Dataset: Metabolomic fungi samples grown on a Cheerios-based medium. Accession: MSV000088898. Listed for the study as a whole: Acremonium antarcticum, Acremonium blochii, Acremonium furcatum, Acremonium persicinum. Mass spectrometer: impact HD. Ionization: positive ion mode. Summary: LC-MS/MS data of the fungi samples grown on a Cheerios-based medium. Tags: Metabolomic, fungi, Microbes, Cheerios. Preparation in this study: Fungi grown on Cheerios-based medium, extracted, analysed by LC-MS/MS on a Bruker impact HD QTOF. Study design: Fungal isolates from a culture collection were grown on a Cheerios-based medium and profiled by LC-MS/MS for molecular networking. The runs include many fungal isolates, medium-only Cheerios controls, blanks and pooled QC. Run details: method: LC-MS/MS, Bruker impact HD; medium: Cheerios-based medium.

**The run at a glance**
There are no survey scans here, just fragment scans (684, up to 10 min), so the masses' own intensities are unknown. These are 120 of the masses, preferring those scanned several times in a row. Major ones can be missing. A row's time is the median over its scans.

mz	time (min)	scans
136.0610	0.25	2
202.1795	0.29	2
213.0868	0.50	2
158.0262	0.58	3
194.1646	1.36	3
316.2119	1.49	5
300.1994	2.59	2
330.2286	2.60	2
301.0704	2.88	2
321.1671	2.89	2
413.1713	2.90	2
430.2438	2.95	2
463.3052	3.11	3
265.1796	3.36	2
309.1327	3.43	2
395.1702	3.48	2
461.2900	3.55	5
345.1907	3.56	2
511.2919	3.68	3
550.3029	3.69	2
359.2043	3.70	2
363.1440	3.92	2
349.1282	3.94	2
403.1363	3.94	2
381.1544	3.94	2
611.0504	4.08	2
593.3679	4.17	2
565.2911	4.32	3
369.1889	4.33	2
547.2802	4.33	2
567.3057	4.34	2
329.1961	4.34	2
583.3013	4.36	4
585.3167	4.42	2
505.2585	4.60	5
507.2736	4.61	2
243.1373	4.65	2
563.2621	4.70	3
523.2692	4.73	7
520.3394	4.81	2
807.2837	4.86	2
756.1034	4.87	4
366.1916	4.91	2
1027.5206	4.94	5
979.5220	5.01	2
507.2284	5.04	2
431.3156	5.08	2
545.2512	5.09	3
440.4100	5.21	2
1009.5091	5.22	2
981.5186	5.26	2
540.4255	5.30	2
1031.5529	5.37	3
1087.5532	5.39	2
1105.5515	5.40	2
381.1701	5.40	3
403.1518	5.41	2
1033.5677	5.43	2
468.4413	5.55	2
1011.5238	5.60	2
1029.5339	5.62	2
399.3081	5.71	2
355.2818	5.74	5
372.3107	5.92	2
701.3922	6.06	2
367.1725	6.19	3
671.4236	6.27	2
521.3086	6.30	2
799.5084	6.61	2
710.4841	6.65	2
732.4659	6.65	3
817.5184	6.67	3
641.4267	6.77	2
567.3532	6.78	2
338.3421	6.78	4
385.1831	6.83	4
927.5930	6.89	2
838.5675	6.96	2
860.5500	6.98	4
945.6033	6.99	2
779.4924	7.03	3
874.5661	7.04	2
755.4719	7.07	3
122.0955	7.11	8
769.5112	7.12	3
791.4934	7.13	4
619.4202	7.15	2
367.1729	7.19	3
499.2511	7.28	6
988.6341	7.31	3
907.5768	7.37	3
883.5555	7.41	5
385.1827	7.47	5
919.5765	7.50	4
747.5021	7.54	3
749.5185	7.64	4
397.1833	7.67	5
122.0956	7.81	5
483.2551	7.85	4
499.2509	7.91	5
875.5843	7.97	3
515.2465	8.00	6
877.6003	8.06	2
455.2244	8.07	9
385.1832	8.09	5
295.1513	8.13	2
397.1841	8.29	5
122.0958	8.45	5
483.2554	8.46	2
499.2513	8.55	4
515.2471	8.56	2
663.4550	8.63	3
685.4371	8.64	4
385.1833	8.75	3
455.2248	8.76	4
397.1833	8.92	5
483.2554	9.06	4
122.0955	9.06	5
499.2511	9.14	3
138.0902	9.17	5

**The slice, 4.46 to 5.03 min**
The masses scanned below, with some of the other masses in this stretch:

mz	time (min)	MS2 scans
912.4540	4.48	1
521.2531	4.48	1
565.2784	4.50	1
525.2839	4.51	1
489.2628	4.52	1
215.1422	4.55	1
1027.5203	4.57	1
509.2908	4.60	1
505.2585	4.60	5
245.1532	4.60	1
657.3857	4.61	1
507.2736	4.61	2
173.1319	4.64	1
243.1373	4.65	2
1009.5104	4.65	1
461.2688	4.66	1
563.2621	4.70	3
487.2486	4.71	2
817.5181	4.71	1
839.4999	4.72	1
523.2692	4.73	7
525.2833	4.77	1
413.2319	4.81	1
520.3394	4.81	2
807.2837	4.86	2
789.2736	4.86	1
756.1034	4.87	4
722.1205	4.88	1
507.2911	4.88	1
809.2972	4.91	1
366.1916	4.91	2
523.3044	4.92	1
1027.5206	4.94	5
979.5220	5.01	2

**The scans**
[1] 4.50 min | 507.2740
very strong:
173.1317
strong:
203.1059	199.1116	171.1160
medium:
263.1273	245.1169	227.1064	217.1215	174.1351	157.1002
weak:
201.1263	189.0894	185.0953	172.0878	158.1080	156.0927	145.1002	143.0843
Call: Low-mass fragments fit 173.1317 C13H17+, 171.1160 C13H15+, 157.1002 C12H13+, 145.1002 C11H13+.

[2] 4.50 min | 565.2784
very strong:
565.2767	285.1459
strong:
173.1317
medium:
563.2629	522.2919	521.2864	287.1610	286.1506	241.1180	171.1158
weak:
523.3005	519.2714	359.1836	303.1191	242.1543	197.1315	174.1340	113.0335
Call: Mass differences fit CO2 to 521.2864. Low-mass fragments fit 173.1317 C13H17+, 171.1158 C13H15+, 113.0335 C4H5N2O2+.

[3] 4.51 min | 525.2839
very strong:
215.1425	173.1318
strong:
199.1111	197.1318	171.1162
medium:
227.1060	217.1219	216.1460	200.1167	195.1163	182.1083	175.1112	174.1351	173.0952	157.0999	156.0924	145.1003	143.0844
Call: Best ion formula, uncertain: C31H41O7+. (p = 0.54).
Peak assignments: m/z 143.0844 C11H11+; m/z 145.1003 C11H13+; m/z 156.0924 C12H12+•; m/z 157.0999 C12H13+; m/z 171.1162 C13H15+; m/z 173.0952 C12H13O+; m/z 173.1318 C13H17+; m/z 175.1112 C12H15O+; m/z 182.1083 C14H14+•; m/z 195.1163 C15H15+; m/z 197.1318 C15H17+; m/z 199.1111 C14H15O+; m/z 215.1425 C15H19O+; m/z 217.1219 C14H17O2+; m/z 227.1060 C15H15O2+

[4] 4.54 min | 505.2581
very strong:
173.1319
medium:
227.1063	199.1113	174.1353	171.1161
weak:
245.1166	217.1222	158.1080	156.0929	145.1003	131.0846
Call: Best ion formula, uncertain: C31H37O6+. (p = 0.52).
Peak assignments: m/z 131.0846 C10H11+; m/z 145.1003 C11H13+; m/z 171.1161 C13H15+; m/z 173.1319 C13H17+; m/z 199.1113 C14H15O+; m/z 217.1222 C14H17O2+; m/z 227.1063 C15H15O2+; m/z 245.1166 C15H17O3+

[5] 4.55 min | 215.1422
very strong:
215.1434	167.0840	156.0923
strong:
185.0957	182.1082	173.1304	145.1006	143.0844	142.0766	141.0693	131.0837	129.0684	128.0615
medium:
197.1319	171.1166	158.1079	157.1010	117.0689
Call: Composition C15H19O+; not identified further. (p = 0.95).
Peak assignments: m/z 117.0689 C9H9+ loss of C6H10O; m/z 128.0615 C10H8+•; m/z 129.0684 C10H9+ loss of C5H10O; m/z 141.0693 C11H9+ loss of C4H10O; m/z 142.0766 C11H10+•; m/z 143.0844 C11H11+ loss of C4H8O; m/z 145.1006 C11H13+ loss of C4H6O; m/z 156.0923 C12H12+•; m/z 157.1010 C12H13+ loss of C3H6O; m/z 158.1079 C12H14+•; m/z 167.0840 C13H11+; m/z 171.1166 C13H15+ loss of C2H4O; m/z 182.1082 C14H14+•; m/z 185.0957 C13H13O+ loss of C2H6; m/z 197.1319 C15H17+ loss of H2O; m/z 215.1434 C15H19O+ precursor

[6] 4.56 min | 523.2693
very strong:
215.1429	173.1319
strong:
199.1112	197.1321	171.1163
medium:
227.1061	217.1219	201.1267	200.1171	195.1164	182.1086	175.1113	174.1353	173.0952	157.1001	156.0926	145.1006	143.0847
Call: Low-mass fragments fit 173.1319 C13H17+, 171.1163 C13H15+, 157.1001 C12H13+, 145.1006 C11H13+, 143.0847 C11H11+.

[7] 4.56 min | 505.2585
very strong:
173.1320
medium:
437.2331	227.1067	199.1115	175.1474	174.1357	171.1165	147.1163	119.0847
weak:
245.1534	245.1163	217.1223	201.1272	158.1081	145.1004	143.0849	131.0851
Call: Best ion formula, uncertain: C31H37O6+. (p = 0.52).
Peak assignments: m/z 119.0847 C9H11+; m/z 131.0851 C10H11+; m/z 143.0849 C11H11+; m/z 145.1004 C11H13+; m/z 147.1163 C11H15+; m/z 171.1165 C13H15+; m/z 173.1320 C13H17+; m/z 175.1474 C13H19+; m/z 199.1115 C14H15O+; m/z 201.1272 C14H17O+; m/z 217.1223 C14H17O2+; m/z 245.1163 C15H17O3+; m/z 245.1534 C16H21O2+

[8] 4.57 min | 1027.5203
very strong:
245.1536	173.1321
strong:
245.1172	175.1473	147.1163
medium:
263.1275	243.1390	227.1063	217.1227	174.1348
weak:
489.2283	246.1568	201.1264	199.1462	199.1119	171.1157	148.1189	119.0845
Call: Best ion formula, uncertain: C49H76N6NaO16+. Another ion of the same compound would help confirm this. (p = 0.81).
Peak assignments: m/z 119.0845 C9H11+; m/z 147.1163 C11H15+; m/z 171.1157 C13H15+; m/z 173.1321 C13H17+; m/z 175.1473 C13H19+; m/z 201.1264 C14H17O+; m/z 227.1063 C15H15O2+; m/z 245.1172 C16H16NNa+•

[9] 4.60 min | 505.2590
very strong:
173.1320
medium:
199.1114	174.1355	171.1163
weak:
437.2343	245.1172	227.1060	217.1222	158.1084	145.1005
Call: Best ion formula, uncertain: C31H37O6+. (p = 0.52).
Peak assignments: m/z 145.1005 C11H13+; m/z 171.1163 C13H15+; m/z 173.1320 C13H17+; m/z 199.1114 C14H15O+; m/z 217.1222 C14H17O2+; m/z 227.1060 C15H15O2+

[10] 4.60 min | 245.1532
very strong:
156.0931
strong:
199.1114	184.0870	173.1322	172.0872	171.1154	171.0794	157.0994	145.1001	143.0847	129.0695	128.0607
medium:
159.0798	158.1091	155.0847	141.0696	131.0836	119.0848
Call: Composition C16H21O2+; not identified further. (p = 0.99). Class: Indanes.
Peak assignments: m/z 119.0848 C9H11+; m/z 128.0607 C10H8+•; m/z 129.0695 C10H9+; m/z 141.0696 C11H9+; m/z 143.0847 C11H11+; m/z 145.1001 C11H13+; m/z 155.0847 C12H11+ loss of C4H10O2; m/z 156.0931 C12H12+•; m/z 158.1091 C12H14+•; m/z 159.0798 C11H11O+ loss of C5H10O; m/z 171.0794 C12H11O+ loss of C4H10O; m/z 171.1154 C13H15+ loss of C3H6O2; m/z 172.0872 C12H12O+•; m/z 173.1322 C13H17+ loss of C3H4O2; m/z 184.0870 C13H12O+•; m/z 199.1114 C14H15O+ loss of C2H6O

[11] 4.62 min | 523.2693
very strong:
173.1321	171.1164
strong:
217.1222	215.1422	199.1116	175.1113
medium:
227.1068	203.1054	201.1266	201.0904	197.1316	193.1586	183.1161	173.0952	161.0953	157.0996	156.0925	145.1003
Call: Low-mass fragments fit 173.1321 C13H17+, 171.1164 C13H15+, 145.1003 C11H13+.

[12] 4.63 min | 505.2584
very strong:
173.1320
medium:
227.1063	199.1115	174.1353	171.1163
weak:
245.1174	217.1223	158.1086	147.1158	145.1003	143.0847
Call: Best ion formula, uncertain: C31H37O6+. (p = 0.52).
Peak assignments: m/z 143.0847 C11H11+; m/z 145.1003 C11H13+; m/z 147.1158 C11H15+; m/z 171.1163 C13H15+; m/z 173.1320 C13H17+; m/z 199.1115 C14H15O+; m/z 217.1223 C14H17O2+; m/z 227.1063 C15H15O2+

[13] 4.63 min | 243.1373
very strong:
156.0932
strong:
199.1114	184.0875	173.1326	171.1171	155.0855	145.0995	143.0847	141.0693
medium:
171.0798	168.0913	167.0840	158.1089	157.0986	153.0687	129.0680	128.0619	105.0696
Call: Best ion formula, uncertain: C16H19O2+. (p = 0.78).
Peak assignments: m/z 105.0696 C8H9+; m/z 128.0619 C10H8+•; m/z 141.0693 C11H9+; m/z 143.0847 C11H11+; m/z 145.0995 C11H13+ loss of C5H6O2; m/z 153.0687 C12H9+ loss of C4H10O2; m/z 155.0855 C12H11+ loss of C4H8O2; m/z 156.0932 C12H12+•; m/z 158.1089 C12H14+•; m/z 167.0840 C13H11+ loss of C3H8O2; m/z 171.0798 C12H11O+ loss of C4H8O; m/z 173.1326 C13H17+ loss of C3H2O2; m/z 184.0875 C13H12O+•; m/z 199.1114 C14H15O+ loss of C2H4O

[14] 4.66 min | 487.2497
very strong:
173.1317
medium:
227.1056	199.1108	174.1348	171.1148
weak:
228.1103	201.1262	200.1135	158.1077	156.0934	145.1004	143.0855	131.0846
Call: Low-mass fragments fit 173.1317 C13H17+, 145.1004 C11H13+, 131.0846 C10H11+.

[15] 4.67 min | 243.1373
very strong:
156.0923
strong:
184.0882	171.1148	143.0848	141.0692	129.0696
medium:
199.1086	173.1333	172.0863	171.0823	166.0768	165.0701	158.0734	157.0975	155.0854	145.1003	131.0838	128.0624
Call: Low-mass fragments fit 172.0863 C10H10N3+, 155.0854 C12H11+, 145.1003 C11H13+, 143.0848 C11H11+, 141.0692 C11H9+, 129.0696 C10H9+.

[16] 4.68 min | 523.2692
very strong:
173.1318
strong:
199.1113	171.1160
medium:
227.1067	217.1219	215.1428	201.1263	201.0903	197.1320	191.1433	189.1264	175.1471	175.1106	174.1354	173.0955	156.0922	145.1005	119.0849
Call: Low-mass fragments fit 173.1318 C13H17+, 171.1160 C13H15+, 145.1005 C11H13+, 119.0849 C9H11+.

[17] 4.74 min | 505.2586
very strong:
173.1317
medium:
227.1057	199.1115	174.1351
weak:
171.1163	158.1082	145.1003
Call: Best ion formula, uncertain: C31H37O6+. (p = 0.52).
Peak assignments: m/z 145.1003 C11H13+; m/z 171.1163 C13H15+; m/z 173.1317 C13H17+; m/z 199.1115 C14H15O+; m/z 227.1057 C15H15O2+

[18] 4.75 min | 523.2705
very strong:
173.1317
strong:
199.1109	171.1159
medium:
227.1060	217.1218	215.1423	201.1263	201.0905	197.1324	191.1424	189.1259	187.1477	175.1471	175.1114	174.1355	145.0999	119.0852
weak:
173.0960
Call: Formula candidates: C32H35N4O3+ 0.15. Low-mass fragments fit 173.1317 C13H17+, 171.1159 C13H15+, 145.0999 C11H13+, 119.0852 C9H11+.

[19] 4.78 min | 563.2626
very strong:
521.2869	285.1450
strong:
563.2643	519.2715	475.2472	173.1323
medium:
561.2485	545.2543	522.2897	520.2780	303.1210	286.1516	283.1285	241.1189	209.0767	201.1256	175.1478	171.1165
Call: Mass differences fit CO2 to 519.2715. Low-mass fragments fit 171.1165 C13H15+.

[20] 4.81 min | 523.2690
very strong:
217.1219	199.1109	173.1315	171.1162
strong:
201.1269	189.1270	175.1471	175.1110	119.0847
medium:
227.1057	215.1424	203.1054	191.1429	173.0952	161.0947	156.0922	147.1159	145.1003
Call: Formula candidates: C31H39O7+ 0.87. If C31H39O7+: assigned ions: 227.1057 C15H15O2+, 217.1219 C14H17O2+, 215.1424 C15H19O+, 203.1054 C13H15O2+, 201.1269 C14H17O+, 199.1109 C14H15O+, 191.1429 C13H19O+, 189.1270 C13H17O+, 175.1471 C13H19+, 175.1110 C12H15O+, 173.1315 C13H17+, 173.0952 C12H13O+, 171.1162 C13H15+, 161.0947 C11H13O+, 147.1159 C11H15+, 145.1003 C11H13+, 119.0847 C9H11+.

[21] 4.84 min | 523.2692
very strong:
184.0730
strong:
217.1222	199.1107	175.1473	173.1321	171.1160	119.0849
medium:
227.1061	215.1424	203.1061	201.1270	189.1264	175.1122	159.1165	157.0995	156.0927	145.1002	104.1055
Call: Low-mass fragments fit 173.1321 C13H17+, 171.1160 C13H15+, 159.1165 C12H15+, 145.1002 C11H13+, 119.0849 C9H11+.

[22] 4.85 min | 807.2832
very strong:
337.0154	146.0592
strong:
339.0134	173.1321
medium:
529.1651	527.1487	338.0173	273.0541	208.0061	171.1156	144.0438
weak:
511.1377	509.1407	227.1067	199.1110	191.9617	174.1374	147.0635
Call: Low-mass fragments fit 173.1321 C13H17+, 171.1156 C13H15+.

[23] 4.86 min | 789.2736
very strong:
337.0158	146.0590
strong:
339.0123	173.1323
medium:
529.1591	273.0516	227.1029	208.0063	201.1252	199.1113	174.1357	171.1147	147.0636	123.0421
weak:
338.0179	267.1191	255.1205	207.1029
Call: Low-mass fragments fit 173.1323 C13H17+.

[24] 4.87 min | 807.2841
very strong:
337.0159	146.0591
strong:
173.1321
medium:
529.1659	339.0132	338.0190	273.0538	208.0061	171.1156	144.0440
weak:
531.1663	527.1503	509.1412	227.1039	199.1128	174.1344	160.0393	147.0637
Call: Low-mass fragments fit 173.1321 C13H17+, 171.1156 C13H15+.

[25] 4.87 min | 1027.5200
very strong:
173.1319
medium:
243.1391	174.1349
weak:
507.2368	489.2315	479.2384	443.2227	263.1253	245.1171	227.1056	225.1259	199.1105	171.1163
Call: Low-mass fragments fit 173.1319 C13H17+, 171.1163 C13H15+.

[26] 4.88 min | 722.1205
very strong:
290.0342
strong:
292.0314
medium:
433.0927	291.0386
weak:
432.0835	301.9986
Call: No annotation.

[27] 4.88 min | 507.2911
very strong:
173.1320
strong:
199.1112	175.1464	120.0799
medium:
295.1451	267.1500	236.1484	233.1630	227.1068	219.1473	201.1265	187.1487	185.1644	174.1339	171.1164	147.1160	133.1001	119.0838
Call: Low-mass fragments fit 173.1320 C13H17+, 171.1164 C13H15+, 147.1160 C11H15+, 133.1001 C10H13+, 120.0799 C8H10N+. Often a marker: 120.0799 (phenylalanine immonium); isomers are possible.

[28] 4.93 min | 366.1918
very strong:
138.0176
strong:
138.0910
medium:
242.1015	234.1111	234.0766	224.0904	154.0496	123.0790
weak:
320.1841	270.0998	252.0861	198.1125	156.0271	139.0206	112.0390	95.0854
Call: Best ion formula, uncertain: C19H28NO6+. (p = 0.70).
Possible structures for C19H27NO6 [M+H]+ (probability): Harzianic acid, CCCC=CC=CC(O)=C1C(=O)C(CC(O)(C(=O)O)C(C)C)N(C)C1=O (0.32); CCCC=CC=CC(O)=C1C(=O)NC(CC(O)(C(=O)O)C(C)CC)C1=O (in silico) (0.06); other (0.62)
Peak assignments: m/z 95.0854 C7H11+; m/z 112.0390 C5H6NO2+; m/z 123.0790 C8H11O+; m/z 138.0176 C6H4NO3+; m/z 138.0910 C8H12NO+; m/z 154.0496 C7H8NO3+; m/z 198.1125 C10H16NO3+; m/z 224.0904 C11H14NO4+; m/z 234.1111 C13H16NO3+; m/z 242.1015 C11H16NO5+; m/z 252.0861 C12H14NO5+; m/z 320.1841 C18H26NO4+ loss of CH2O2

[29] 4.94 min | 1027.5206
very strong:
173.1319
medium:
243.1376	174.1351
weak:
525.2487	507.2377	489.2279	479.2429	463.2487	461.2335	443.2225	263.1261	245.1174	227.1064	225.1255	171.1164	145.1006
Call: Low-mass fragments fit 173.1319 C13H17+, 171.1164 C13H15+.

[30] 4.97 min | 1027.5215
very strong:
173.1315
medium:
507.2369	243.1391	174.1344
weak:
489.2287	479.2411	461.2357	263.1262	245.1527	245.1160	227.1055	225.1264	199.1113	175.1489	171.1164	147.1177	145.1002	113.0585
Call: Low-mass fragments fit 173.1315 C13H17+, 171.1164 C13H15+, 145.1002 C11H13+.

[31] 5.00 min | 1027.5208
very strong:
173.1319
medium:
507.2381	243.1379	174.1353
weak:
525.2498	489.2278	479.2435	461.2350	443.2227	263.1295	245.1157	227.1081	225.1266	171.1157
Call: Low-mass fragments fit 173.1319 C13H17+, 171.1157 C13H15+.

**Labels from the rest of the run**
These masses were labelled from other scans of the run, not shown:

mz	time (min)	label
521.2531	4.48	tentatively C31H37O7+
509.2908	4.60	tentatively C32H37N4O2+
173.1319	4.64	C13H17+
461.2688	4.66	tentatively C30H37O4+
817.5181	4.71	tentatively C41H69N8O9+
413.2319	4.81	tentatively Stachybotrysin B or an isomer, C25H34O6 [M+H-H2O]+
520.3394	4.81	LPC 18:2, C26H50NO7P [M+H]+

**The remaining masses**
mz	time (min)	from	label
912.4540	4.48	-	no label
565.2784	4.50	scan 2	no label
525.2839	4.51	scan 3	tentatively C31H41O7+
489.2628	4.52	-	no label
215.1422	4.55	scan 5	C15H19O+
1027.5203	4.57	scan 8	tentatively C49H76N6NaO16+
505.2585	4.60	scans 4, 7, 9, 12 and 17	tentatively C31H37O6+
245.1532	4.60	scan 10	C16H21O2+
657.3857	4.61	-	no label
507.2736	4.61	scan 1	no label
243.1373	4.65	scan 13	tentatively C16H19O2+
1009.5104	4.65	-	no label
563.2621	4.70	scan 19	no label
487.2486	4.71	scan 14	no label
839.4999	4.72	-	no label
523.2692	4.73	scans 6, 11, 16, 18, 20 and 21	no label
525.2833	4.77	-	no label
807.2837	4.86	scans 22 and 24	no label
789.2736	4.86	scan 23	no label
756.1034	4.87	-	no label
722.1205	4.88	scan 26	no label
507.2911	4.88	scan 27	no label
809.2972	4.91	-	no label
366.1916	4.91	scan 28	tentatively C19H28NO6+
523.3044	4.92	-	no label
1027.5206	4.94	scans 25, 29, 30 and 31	no label
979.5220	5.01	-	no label